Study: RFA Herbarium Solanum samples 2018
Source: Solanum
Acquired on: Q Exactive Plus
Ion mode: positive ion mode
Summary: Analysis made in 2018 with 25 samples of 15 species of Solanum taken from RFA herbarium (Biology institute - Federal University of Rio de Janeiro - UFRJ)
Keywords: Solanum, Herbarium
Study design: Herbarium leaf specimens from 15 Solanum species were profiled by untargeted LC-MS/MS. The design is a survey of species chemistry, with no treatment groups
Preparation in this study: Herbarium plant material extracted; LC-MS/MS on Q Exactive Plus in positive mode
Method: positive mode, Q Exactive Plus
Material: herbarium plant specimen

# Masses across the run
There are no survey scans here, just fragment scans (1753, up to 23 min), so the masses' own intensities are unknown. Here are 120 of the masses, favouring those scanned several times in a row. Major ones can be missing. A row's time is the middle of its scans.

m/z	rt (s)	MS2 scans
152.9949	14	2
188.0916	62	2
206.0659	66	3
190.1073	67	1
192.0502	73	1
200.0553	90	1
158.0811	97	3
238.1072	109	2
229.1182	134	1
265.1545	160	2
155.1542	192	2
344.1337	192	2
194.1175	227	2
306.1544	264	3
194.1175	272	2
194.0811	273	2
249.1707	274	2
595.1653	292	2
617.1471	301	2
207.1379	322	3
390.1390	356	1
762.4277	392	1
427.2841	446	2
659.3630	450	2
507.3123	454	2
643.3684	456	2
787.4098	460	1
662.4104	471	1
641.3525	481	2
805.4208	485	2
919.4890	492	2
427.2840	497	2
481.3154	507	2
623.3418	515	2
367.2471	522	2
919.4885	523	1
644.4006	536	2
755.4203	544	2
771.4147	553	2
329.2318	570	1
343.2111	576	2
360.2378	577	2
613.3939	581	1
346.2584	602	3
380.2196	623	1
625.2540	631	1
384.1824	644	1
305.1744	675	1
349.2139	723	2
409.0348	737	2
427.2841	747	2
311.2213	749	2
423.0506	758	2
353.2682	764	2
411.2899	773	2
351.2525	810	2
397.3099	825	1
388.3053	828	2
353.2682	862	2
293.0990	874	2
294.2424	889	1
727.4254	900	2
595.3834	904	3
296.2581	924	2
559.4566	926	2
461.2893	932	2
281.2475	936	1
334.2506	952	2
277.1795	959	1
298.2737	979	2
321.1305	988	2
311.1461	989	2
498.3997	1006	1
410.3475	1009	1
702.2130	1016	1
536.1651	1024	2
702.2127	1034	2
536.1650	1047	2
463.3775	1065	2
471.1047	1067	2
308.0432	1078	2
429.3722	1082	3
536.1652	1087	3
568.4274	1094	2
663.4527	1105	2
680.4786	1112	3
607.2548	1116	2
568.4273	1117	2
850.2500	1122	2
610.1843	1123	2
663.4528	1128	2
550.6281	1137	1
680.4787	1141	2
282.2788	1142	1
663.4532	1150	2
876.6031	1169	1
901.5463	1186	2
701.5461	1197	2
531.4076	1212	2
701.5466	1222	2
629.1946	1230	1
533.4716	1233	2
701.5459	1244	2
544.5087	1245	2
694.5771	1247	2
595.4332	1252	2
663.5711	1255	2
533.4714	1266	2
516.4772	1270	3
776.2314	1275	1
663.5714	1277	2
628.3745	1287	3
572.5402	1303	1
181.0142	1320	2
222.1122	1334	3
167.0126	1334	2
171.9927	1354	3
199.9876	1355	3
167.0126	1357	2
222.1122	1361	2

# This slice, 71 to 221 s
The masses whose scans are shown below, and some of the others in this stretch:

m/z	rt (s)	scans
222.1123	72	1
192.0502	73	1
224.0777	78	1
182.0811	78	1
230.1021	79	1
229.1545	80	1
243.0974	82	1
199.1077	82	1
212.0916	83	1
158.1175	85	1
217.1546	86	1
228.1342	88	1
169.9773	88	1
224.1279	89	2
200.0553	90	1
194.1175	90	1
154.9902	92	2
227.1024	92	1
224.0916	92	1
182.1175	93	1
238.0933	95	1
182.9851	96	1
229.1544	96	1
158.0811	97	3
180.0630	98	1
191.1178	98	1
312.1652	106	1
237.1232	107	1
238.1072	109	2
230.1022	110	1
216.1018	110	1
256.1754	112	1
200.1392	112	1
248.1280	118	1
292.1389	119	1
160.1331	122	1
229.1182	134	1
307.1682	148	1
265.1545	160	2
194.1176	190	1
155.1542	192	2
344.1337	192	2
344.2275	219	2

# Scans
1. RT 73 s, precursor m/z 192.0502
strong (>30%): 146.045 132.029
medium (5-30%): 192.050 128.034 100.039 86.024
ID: Tentatively 2-(carboxymethylamino)butanedioic acid, O=C(O)CNC(CC(=O)O)C(=O)O (C6H9NO6, [M+H]+). Class: Carboxylic acids and derivatives.
Peak assignments: 86.024 = C3H4NO2+; 100.039 = C4H6NO2+; 128.034 = C5H6NO3+; 132.029 = C4H6NO4+; 146.045 = C5H8NO4+; 192.050 = C6H10NO6+ precursor
Candidates for C6H9NO6 [M+H]+, with the chance of each: 2-(carboxymethylamino)butanedioic acid, O=C(O)CNC(CC(=O)O)C(=O)O, p=0.54; other, p=0.46

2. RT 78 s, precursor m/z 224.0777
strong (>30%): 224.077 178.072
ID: C8H10N5O3+; most likely C8H9N5O3 as [M+H]+. No structure assigned.
Peak assignments: 178.072 = C7H8N5O+; 224.077 = C8H10N5O3+ precursor
Candidates for C8H9N5O3 [M+H]+, with the chance of each: 2-[(6-oxo-1,7-dihydropurin-2-yl)amino]propanoic acid, CC(Nc1nc2nc[nH]c2c(=O)[nH]1)C(=O)O, p=0.20; O=C(O)C(O)CNc1ncnc2nc[nH]c12 (in silico), p=0.09; 3-hydroxy-2-(7H-purin-6-ylamino)propanoic acid, O=C(O)C(CO)Nc1ncnc2nc[nH]c12, p=0.05; other, p=0.66

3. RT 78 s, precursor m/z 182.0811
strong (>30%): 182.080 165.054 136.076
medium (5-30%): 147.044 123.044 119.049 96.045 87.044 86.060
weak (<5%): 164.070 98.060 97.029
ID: Tyrosine, C9H11NO3, [M+H]+, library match (level 2). SMILES NC(Cc1ccc(O)cc1)C(=O)O. (Carboxylic acids and derivatives).
Peak assignments: 119.049 = C8H7O+; 123.044 = C7H7O2+; 136.076 = C8H10NO+; 147.044 = C9H7O2+; 165.054 = C9H9O3+; 182.080 = C9H12NO3+ precursor

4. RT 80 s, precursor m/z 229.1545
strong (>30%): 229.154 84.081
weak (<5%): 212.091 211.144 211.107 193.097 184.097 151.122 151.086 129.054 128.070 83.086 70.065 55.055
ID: C11H21N2O3+; most likely C11H20N2O3 as [M+H]+. No structure assigned.
Peak assignments: 55.055 = C4H7+; 83.086 = C6H11+; 84.081 = C5H10N+; 128.070 = C6H10NO2+; 129.054 = C6H9O3+; 151.086 = C8H11N2O+; 151.122 = C9H15N2+; 184.097 = C9H14NO3+; 211.144 = C11H19N2O2+; 229.154 = C11H21N2O3+ precursor
Candidates for C11H20N2O3 [M+H]+, with the chance of each: 6-oxo-6-(piperidin-4-ylamino)hexanoic acid, O=C(O)CCCCC(=O)NC1CCNCC1, p=0.15; 3-methyl-5-oxo-5-(piperidin-4-ylamino)pentanoic acid, CC(CC(=O)O)CC(=O)NC1CCNCC1, p=0.04; other, p=0.81

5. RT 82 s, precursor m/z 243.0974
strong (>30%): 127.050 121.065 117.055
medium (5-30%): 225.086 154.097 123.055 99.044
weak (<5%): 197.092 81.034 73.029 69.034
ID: Tentatively Thymidine, Cc1cn(C2CC(O)C(CO)O2)c(=O)[nH]c1=O or a related isomer (C10H14N2O5, [M+H]+). Class: Pyrimidine nucleosides.
Peak assignments: 73.029 = C3H5O2+; 99.044 = C5H7O2+; 117.055 = C5H9O3+; 121.065 = C8H9O+; 123.055 = C6H7N2O+; 127.050 = C5H7N2O2+; 225.086 = C10H13N2O4+
Candidates for C10H14N2O5 [M+H]+, with the chance of each: Thymidine, Cc1cn(C2CC(O)C(CO)O2)c(=O)[nH]c1=O, p=0.50; CC=C1C(=O)NC(=O)N1C1CC(O)C(CO)O1, p=0.04; other, p=0.46

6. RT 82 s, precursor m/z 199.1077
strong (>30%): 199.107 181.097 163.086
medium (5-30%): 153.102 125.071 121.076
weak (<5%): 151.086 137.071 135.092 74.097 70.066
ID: C9H15N2O3+; most likely C9H14N2O3 as [M+H]+. No structure assigned. Class: Diazines.
Peak assignments: 70.066 = C4H8N+; 121.076 = C7H9N2+; 125.071 = C6H9N2O+; 135.092 = C8H11N2+; 137.071 = C7H9N2O+; 153.102 = C8H13N2O+; 163.086 = C9H11N2O+; 181.097 = C9H13N2O2+; 199.107 = C9H15N2O3+ precursor
Candidates for C9H14N2O3 [M+H]+, with the chance of each: 2-Methyl-3-(2',3',4'-trihydroxybutyl)pyrazine, Cc1nccnc1CC(O)C(O)CO, p=0.26; 4-(6-methylpyrazin-2-yl)butane-1,2,3-triol, Cc1cncc(CC(O)C(O)CO)n1, p=0.22; other, p=0.52

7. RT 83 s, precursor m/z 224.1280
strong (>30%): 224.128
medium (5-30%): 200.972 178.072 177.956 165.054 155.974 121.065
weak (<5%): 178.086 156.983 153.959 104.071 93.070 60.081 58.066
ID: Ion formula probably C12H18NO3+.
Peak assignments: 58.066 = C3H8N+; 60.081 = C3H10N+; 93.070 = C7H9+; 104.071 = C4H10NO2+; 121.065 = C8H9O+; 165.054 = C9H9O3+; 178.086 = C10H12NO2+; 224.128 = C12H18NO3+ precursor

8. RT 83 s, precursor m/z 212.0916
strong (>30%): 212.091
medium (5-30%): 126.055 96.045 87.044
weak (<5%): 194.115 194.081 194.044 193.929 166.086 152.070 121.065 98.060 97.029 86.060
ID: C10H14NO4+; most likely C10H13NO4 as [M+H]+. No structure assigned.
Peak assignments: 86.060 = C4H8NO+; 87.044 = C4H7O2+; 96.045 = C5H6NO+; 97.029 = C5H5O2+; 98.060 = C5H8NO+; 121.065 = C8H9O+; 126.055 = C6H8NO2+; 166.086 = C9H12NO2+; 194.081 = C10H12NO3+; 212.091 = C10H14NO4+ precursor
Candidates for C10H13NO4 [M+H]+, with the chance of each: 4-(3-hydroxy-2-methyl-4-oxo-1-pyridinyl)butanoic acid, Cc1c(O)c(=O)ccn1CCCC(=O)O, p=0.12; 4-[5-hydroxy-2-(hydroxymethyl)pyridin-1-ium-1-yl]butanoate, O=C([O-])CCC[n+]1cc(O)ccc1CO, p=0.04; other, p=0.84

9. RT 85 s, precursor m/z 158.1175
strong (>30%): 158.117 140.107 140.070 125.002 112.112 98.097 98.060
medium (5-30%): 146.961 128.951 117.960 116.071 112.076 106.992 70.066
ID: Composition C8H16NO2+; not identified further.
Peak assignments: 70.066 = C4H8N+; 98.060 = C5H8NO+; 98.097 = C6H12N+; 112.076 = C6H10NO+; 112.112 = C7H14N+; 116.071 = C5H10NO2+; 140.107 = C8H14NO+; 158.117 = C8H16NO2+ precursor

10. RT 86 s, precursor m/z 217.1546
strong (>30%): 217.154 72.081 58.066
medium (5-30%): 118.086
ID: C10H21N2O3+; most likely C10H20N2O3 as [M+H]+. No structure assigned. Class: Carboxylic acids and derivatives.
Peak assignments: 58.066 = C3H8N+; 72.081 = C4H10N+; 118.086 = C5H12NO2+; 217.154 = C10H21N2O3+ precursor

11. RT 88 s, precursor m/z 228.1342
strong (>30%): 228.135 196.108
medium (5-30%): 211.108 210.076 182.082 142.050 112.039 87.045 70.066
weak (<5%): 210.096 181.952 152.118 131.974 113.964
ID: Ion formula probably C10H18N3O3+.
Peak assignments: 70.066 = C4H8N+; 87.045 = C4H7O2+; 112.039 = C5H6NO2+; 142.050 = C6H8NO3+; 152.118 = C8H14N3+; 182.082 = C9H12NO3+; 196.108 = C9H14N3O2+; 211.108 = C10H15N2O3+; 228.135 = C10H18N3O3+ precursor

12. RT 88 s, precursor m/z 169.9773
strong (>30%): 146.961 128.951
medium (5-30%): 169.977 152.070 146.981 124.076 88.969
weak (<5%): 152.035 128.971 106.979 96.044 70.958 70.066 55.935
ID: Reads as inorganic or metal-containing ion.

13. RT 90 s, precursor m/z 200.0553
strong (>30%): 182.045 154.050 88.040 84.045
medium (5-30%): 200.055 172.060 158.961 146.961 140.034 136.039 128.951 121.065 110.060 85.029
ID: Composition C8H10NO5+; not identified further. Class: Carboxylic acids and derivatives.
Peak assignments: 84.045 = C4H6NO+; 85.029 = C4H5O2+; 88.040 = C3H6NO2+; 110.060 = C6H8NO+; 136.039 = C7H6NO2+; 140.034 = C6H6NO3+; 154.050 = C7H8NO3+; 172.060 = C7H10NO4+; 182.045 = C8H8NO4+; 200.055 = C8H10NO5+ precursor

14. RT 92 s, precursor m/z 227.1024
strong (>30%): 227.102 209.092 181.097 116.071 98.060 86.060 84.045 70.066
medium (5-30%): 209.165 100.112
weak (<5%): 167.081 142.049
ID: Composition C10H15N2O4+; not identified further. Class: Carboxylic acids and derivatives.
Peak assignments: 70.066 = C4H8N+; 84.045 = C4H6NO+; 86.060 = C4H8NO+; 98.060 = C5H8NO+; 116.071 = C5H10NO2+; 181.097 = C9H13N2O2+; 209.092 = C10H13N2O3+; 227.102 = C10H15N2O4+ precursor

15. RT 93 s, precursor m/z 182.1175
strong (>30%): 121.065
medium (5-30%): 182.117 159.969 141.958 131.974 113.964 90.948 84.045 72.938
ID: Composition C10H16NO2+; not identified further.
Peak assignments: 84.045 = C4H6NO+; 121.065 = C8H9O+; 182.117 = C10H16NO2+ precursor

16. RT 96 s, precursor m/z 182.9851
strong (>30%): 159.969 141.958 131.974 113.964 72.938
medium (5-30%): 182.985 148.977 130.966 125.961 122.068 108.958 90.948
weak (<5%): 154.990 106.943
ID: Reads as inorganic or metal-containing ion.

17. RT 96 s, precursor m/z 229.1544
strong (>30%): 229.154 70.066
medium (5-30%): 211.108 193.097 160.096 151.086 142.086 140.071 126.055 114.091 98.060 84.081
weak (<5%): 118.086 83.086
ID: C11H21N2O3+; most likely C11H20N2O3 as [M+H]+. No structure assigned. Class: Carboxylic acids and derivatives.
Peak assignments: 70.066 = C4H8N+; 84.081 = C5H10N+; 98.060 = C5H8NO+; 114.091 = C6H12NO+; 118.086 = C5H12NO2+; 126.055 = C6H8NO2+; 140.071 = C7H10NO2+; 142.086 = C7H12NO2+; 151.086 = C8H11N2O+; 160.096 = C7H14NO3+; 229.154 = C11H21N2O3+ precursor
Candidates for C11H20N2O3 [M+H]+, with the chance of each: 3-methyl-2-[(2-pyrrolidin-2-ylacetyl)amino]butanoic acid, CC(C)C(NC(=O)CC1CCCN1)C(=O)O, p=0.45; Pro-ile, CCC(C)C(NC(=O)C1CCCN1)C(=O)O, p=0.05; other, p=0.50

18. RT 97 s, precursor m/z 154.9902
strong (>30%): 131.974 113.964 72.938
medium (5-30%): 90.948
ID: Reads as inorganic or metal-containing ion.

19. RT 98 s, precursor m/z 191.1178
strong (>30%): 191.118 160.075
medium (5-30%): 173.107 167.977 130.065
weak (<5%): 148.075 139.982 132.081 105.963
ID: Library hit: alline; C11H14N2O; [M+H]+; CN1CCC2(O)c3ccccc3NC12. Compound class: Indoles and derivatives.
Peak assignments: 130.065 = C9H8N+; 132.081 = C9H10N+; 148.075 = C9H10NO+; 160.075 = C10H10NO+; 173.107 = C11H13N2+; 191.118 = C11H15N2O+ precursor

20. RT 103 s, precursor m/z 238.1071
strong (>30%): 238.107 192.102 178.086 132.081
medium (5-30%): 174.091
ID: C12H16NO4+; most likely C12H15NO4 as [M+H]+. No structure assigned. Class: Carboxylic acids and derivatives.
Peak assignments: 132.081 = C9H10N+; 174.091 = C11H12NO+; 178.086 = C10H12NO2+; 192.102 = C11H14NO2+; 238.107 = C12H16NO4+ precursor
Candidates for C12H15NO4 [M+H]+, with the chance of each: 2-(2-carboxyethylamino)-3-phenylpropanoic acid, O=C(O)CCNC(Cc1ccccc1)C(=O)O (in silico), p=0.22; other, p=0.78

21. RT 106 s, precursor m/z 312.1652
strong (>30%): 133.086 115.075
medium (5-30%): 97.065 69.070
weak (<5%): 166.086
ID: C12H26NO8+; most likely C12H22O8 as [M+NH4]+. No structure assigned.
Peak assignments: 69.070 = C5H9+; 97.065 = C6H9O+; 115.075 = C6H11O2+; 133.086 = C6H13O3+

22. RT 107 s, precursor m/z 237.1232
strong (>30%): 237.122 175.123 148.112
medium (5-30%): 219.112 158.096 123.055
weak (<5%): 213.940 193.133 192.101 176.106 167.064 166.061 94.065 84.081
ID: C12H17N2O3+; most likely C12H16N2O3 as [M+H]+. No structure assigned.
Peak assignments: 84.081 = C5H10N+; 94.065 = C6H8N+; 123.055 = C6H7N2O+; 148.112 = C10H14N+; 158.096 = C11H12N+; 175.123 = C11H15N2+; 176.106 = C11H14NO+; 192.101 = C11H14NO2+; 193.133 = C11H17N2O+; 219.112 = C12H15N2O2+; 237.122 = C12H17N2O3+ precursor

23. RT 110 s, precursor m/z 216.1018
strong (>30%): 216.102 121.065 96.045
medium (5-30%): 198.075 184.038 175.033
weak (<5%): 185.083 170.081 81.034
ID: C13H14NO2+; most likely C13H13NO2 as [M+H]+. No structure assigned.
Peak assignments: 81.034 = C5H5O+; 96.045 = C5H6NO+; 121.065 = C8H9O+; 216.102 = C13H14NO2+ precursor

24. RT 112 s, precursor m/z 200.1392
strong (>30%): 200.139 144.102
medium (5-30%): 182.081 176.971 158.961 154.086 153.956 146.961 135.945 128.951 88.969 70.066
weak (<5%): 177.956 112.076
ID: Reads as inorganic or metal-containing ion.

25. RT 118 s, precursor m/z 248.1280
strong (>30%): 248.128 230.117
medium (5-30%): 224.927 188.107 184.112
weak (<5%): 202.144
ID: C14H18NO3+; most likely C14H17NO3 as [M+H]+. No structure assigned.
Peak assignments: 184.112 = C13H14N+; 188.107 = C12H14NO+; 230.117 = C14H16NO2+; 248.128 = C14H18NO3+ precursor

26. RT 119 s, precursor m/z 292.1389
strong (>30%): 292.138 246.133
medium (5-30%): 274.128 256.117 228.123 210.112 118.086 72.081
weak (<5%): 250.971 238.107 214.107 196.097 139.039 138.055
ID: C12H22NO7+; most likely C12H21NO7 as [M+H]+. No structure assigned. Class: Carboxylic acids and derivatives.
Peak assignments: 72.081 = C4H10N+; 118.086 = C5H12NO2+; 139.039 = C7H7O3+; 210.112 = C11H16NO3+; 214.107 = C10H16NO4+; 228.123 = C11H18NO4+; 238.107 = C12H16NO4+; 246.133 = C11H20NO5+; 256.117 = C12H18NO5+; 274.128 = C12H20NO6+; 292.138 = C12H22NO7+ precursor
Candidates for C12H21NO7 [M+H]+, with the chance of each: CC(C)C(NC(=O)C1(O)CC(O)C(O)C(O)C1)C(=O)O (in silico), p=0.20; other, p=0.80

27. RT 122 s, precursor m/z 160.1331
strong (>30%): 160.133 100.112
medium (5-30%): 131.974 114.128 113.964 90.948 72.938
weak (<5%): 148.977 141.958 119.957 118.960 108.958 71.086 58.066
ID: Composition C8H18NO2+; not identified further. Class: Carboxylic acids and derivatives.
Peak assignments: 58.066 = C3H8N+; 71.086 = C5H11+; 100.112 = C6H14N+; 114.128 = C7H16N+; 160.133 = C8H18NO2+ precursor

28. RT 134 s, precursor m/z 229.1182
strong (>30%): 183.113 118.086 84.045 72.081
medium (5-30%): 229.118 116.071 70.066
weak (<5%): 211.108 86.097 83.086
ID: Composition C10H17N2O4+; not identified further. Class: Carboxylic acids and derivatives.
Peak assignments: 70.066 = C4H8N+; 72.081 = C4H10N+; 84.045 = C4H6NO+; 116.071 = C5H10NO2+; 118.086 = C5H12NO2+; 183.113 = C9H15N2O2+; 229.118 = C10H17N2O4+ precursor
Candidates for C10H16N2O4 [M+H]+, with the chance of each: Pyroglutamylvaline, CC(C)C(NC(=O)C1CCC(=O)N1)C(=O)O, p=0.29; 3-(3,6-dioxo-5-propan-2-ylpiperazin-2-yl)propanoic acid, CC(C)C1NC(=O)C(CCC(=O)O)NC1=O, p=0.07; other, p=0.64

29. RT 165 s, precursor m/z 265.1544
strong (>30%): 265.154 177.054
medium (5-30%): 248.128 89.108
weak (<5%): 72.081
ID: [M+H]+ of Feruloylputrescine (C14H20N2O3); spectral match. COc1cc(C=CC(=O)NCCCCN)ccc1O. Class: Phenylpropanoids and polyketides / Cinnamic acids and derivatives.
Peak assignments: 72.081 = C4H10N+; 89.108 = C4H13N2+; 177.054 = C10H9O3+ feruloyl acylium; 248.128 = C14H18NO3+; 265.154 = C14H21N2O3+ precursor

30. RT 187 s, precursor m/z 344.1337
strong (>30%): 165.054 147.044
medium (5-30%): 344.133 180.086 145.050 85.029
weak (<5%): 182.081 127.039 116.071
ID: C15H22NO8+; most likely C15H18O8 as [M+NH4]+. No structure assigned. Class: Organooxygen compounds.
Peak assignments: 85.029 = C4H5O2+; 145.050 = C6H9O4+; 147.044 = C9H7O2+; 165.054 = C9H9O3+; 180.086 = C6H14NO5+; 344.133 = C15H22NO8+ precursor

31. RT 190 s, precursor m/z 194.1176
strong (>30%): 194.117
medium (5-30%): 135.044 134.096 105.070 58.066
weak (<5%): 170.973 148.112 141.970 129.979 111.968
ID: C11H16NO2+; most likely C11H15NO2 as [M+H]+. No structure assigned.
Peak assignments: 58.066 = C3H8N+; 105.070 = C8H9+; 134.096 = C9H12N+; 135.044 = C8H7O2+; 148.112 = C10H14N+; 194.117 = C11H16NO2+ precursor
Candidates for C11H15NO2 [M+H]+, with the chance of each: 3-(2-phenylethylamino)propanoic acid, O=C(O)CCNCCc1ccccc1, p=0.34; other, p=0.66

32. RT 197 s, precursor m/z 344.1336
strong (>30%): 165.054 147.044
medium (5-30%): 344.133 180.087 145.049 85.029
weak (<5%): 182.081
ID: C15H22NO8+; most likely C15H18O8 as [M+NH4]+. No structure assigned. Class: Organooxygen compounds.
Peak assignments: 85.029 = C4H5O2+; 145.049 = C6H9O4+; 147.044 = C9H7O2+; 165.054 = C9H9O3+; 180.087 = C6H14NO5+; 344.133 = C15H22NO8+ precursor

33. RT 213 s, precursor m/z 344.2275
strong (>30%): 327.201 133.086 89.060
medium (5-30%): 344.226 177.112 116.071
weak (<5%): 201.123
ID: Best structure, with high confidence: heptaethylene glycol, OCCOCCOCCOCCOCCOCCOCCO (C14H30O8, [M+NH4]+). Class: Organooxygen compounds.
Peak assignments: 89.060 = C4H9O2+; 133.086 = C6H13O3+; 177.112 = C8H17O4+; 327.201 = C14H31O8+; 344.226 = C14H34NO8+ precursor
Candidates for C14H30O8 [M+NH4]+, with the chance of each: heptaethylene glycol, OCCOCCOCCOCCOCCOCCOCCO, p=0.93; other, p=0.07

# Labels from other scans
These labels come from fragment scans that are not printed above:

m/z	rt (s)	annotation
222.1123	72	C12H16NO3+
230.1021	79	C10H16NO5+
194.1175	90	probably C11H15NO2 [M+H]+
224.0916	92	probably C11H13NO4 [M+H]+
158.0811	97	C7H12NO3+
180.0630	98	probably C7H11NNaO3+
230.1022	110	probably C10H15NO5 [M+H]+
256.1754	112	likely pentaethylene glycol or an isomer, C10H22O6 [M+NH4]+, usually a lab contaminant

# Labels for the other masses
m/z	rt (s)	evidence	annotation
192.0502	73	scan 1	tentatively 2-(carboxymethylamino)butanedioic acid, C6H9NO6 [M+H]+
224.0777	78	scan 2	probably C8H9N5O3 [M+H]+
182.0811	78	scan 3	putatively Tyrosine, C9H11NO3 [M+H]+
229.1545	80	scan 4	probably C11H20N2O3 [M+H]+
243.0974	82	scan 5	tentatively Thymidine or an isomer, C10H14N2O5 [M+H]+
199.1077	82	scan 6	probably C9H14N2O3 [M+H]+
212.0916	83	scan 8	probably C10H13NO4 [M+H]+
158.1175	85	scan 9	C8H16NO2+
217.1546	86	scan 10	probably C10H20N2O3 [M+H]+
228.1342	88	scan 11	tentatively C10H18N3O3+
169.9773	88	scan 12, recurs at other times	probably an inorganic or metal-containing ion (perhaps background, or a peak's tail)
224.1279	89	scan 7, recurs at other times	tentatively C12H18NO3+ (perhaps background, or a peak's tail)
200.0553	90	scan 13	C8H10NO5+
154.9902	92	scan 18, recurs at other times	probably an inorganic or metal-containing ion (perhaps background, or a peak's tail)
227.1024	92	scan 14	C10H15N2O4+
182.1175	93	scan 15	C10H16NO2+
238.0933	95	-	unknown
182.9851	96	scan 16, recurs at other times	probably an inorganic or metal-containing ion (perhaps background, or a peak's tail)
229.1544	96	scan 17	probably C11H20N2O3 [M+H]+
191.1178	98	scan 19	putatively alline, C11H14N2O [M+H]+
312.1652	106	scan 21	probably C12H22O8 [M+NH4]+
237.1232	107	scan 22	probably C12H16N2O3 [M+H]+
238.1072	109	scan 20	probably C12H15NO4 [M+H]+
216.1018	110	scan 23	probably C13H13NO2 [M+H]+
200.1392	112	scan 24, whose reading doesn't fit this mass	unknown
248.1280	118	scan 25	probably C14H17NO3 [M+H]+
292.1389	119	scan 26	probably C12H21NO7 [M+H]+
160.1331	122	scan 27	C8H18NO2+
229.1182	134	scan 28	C10H17N2O4+
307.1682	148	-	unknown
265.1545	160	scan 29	putatively Feruloylputrescine, C14H20N2O3 [M+H]+
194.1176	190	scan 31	probably C11H15NO2 [M+H]+
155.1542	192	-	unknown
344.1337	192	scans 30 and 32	probably C15H18O8 [M+NH4]+
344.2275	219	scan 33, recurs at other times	heptaethylene glycol, C14H30O8 [M+NH4]+, usually a lab contaminant (perhaps background, or a peak's tail)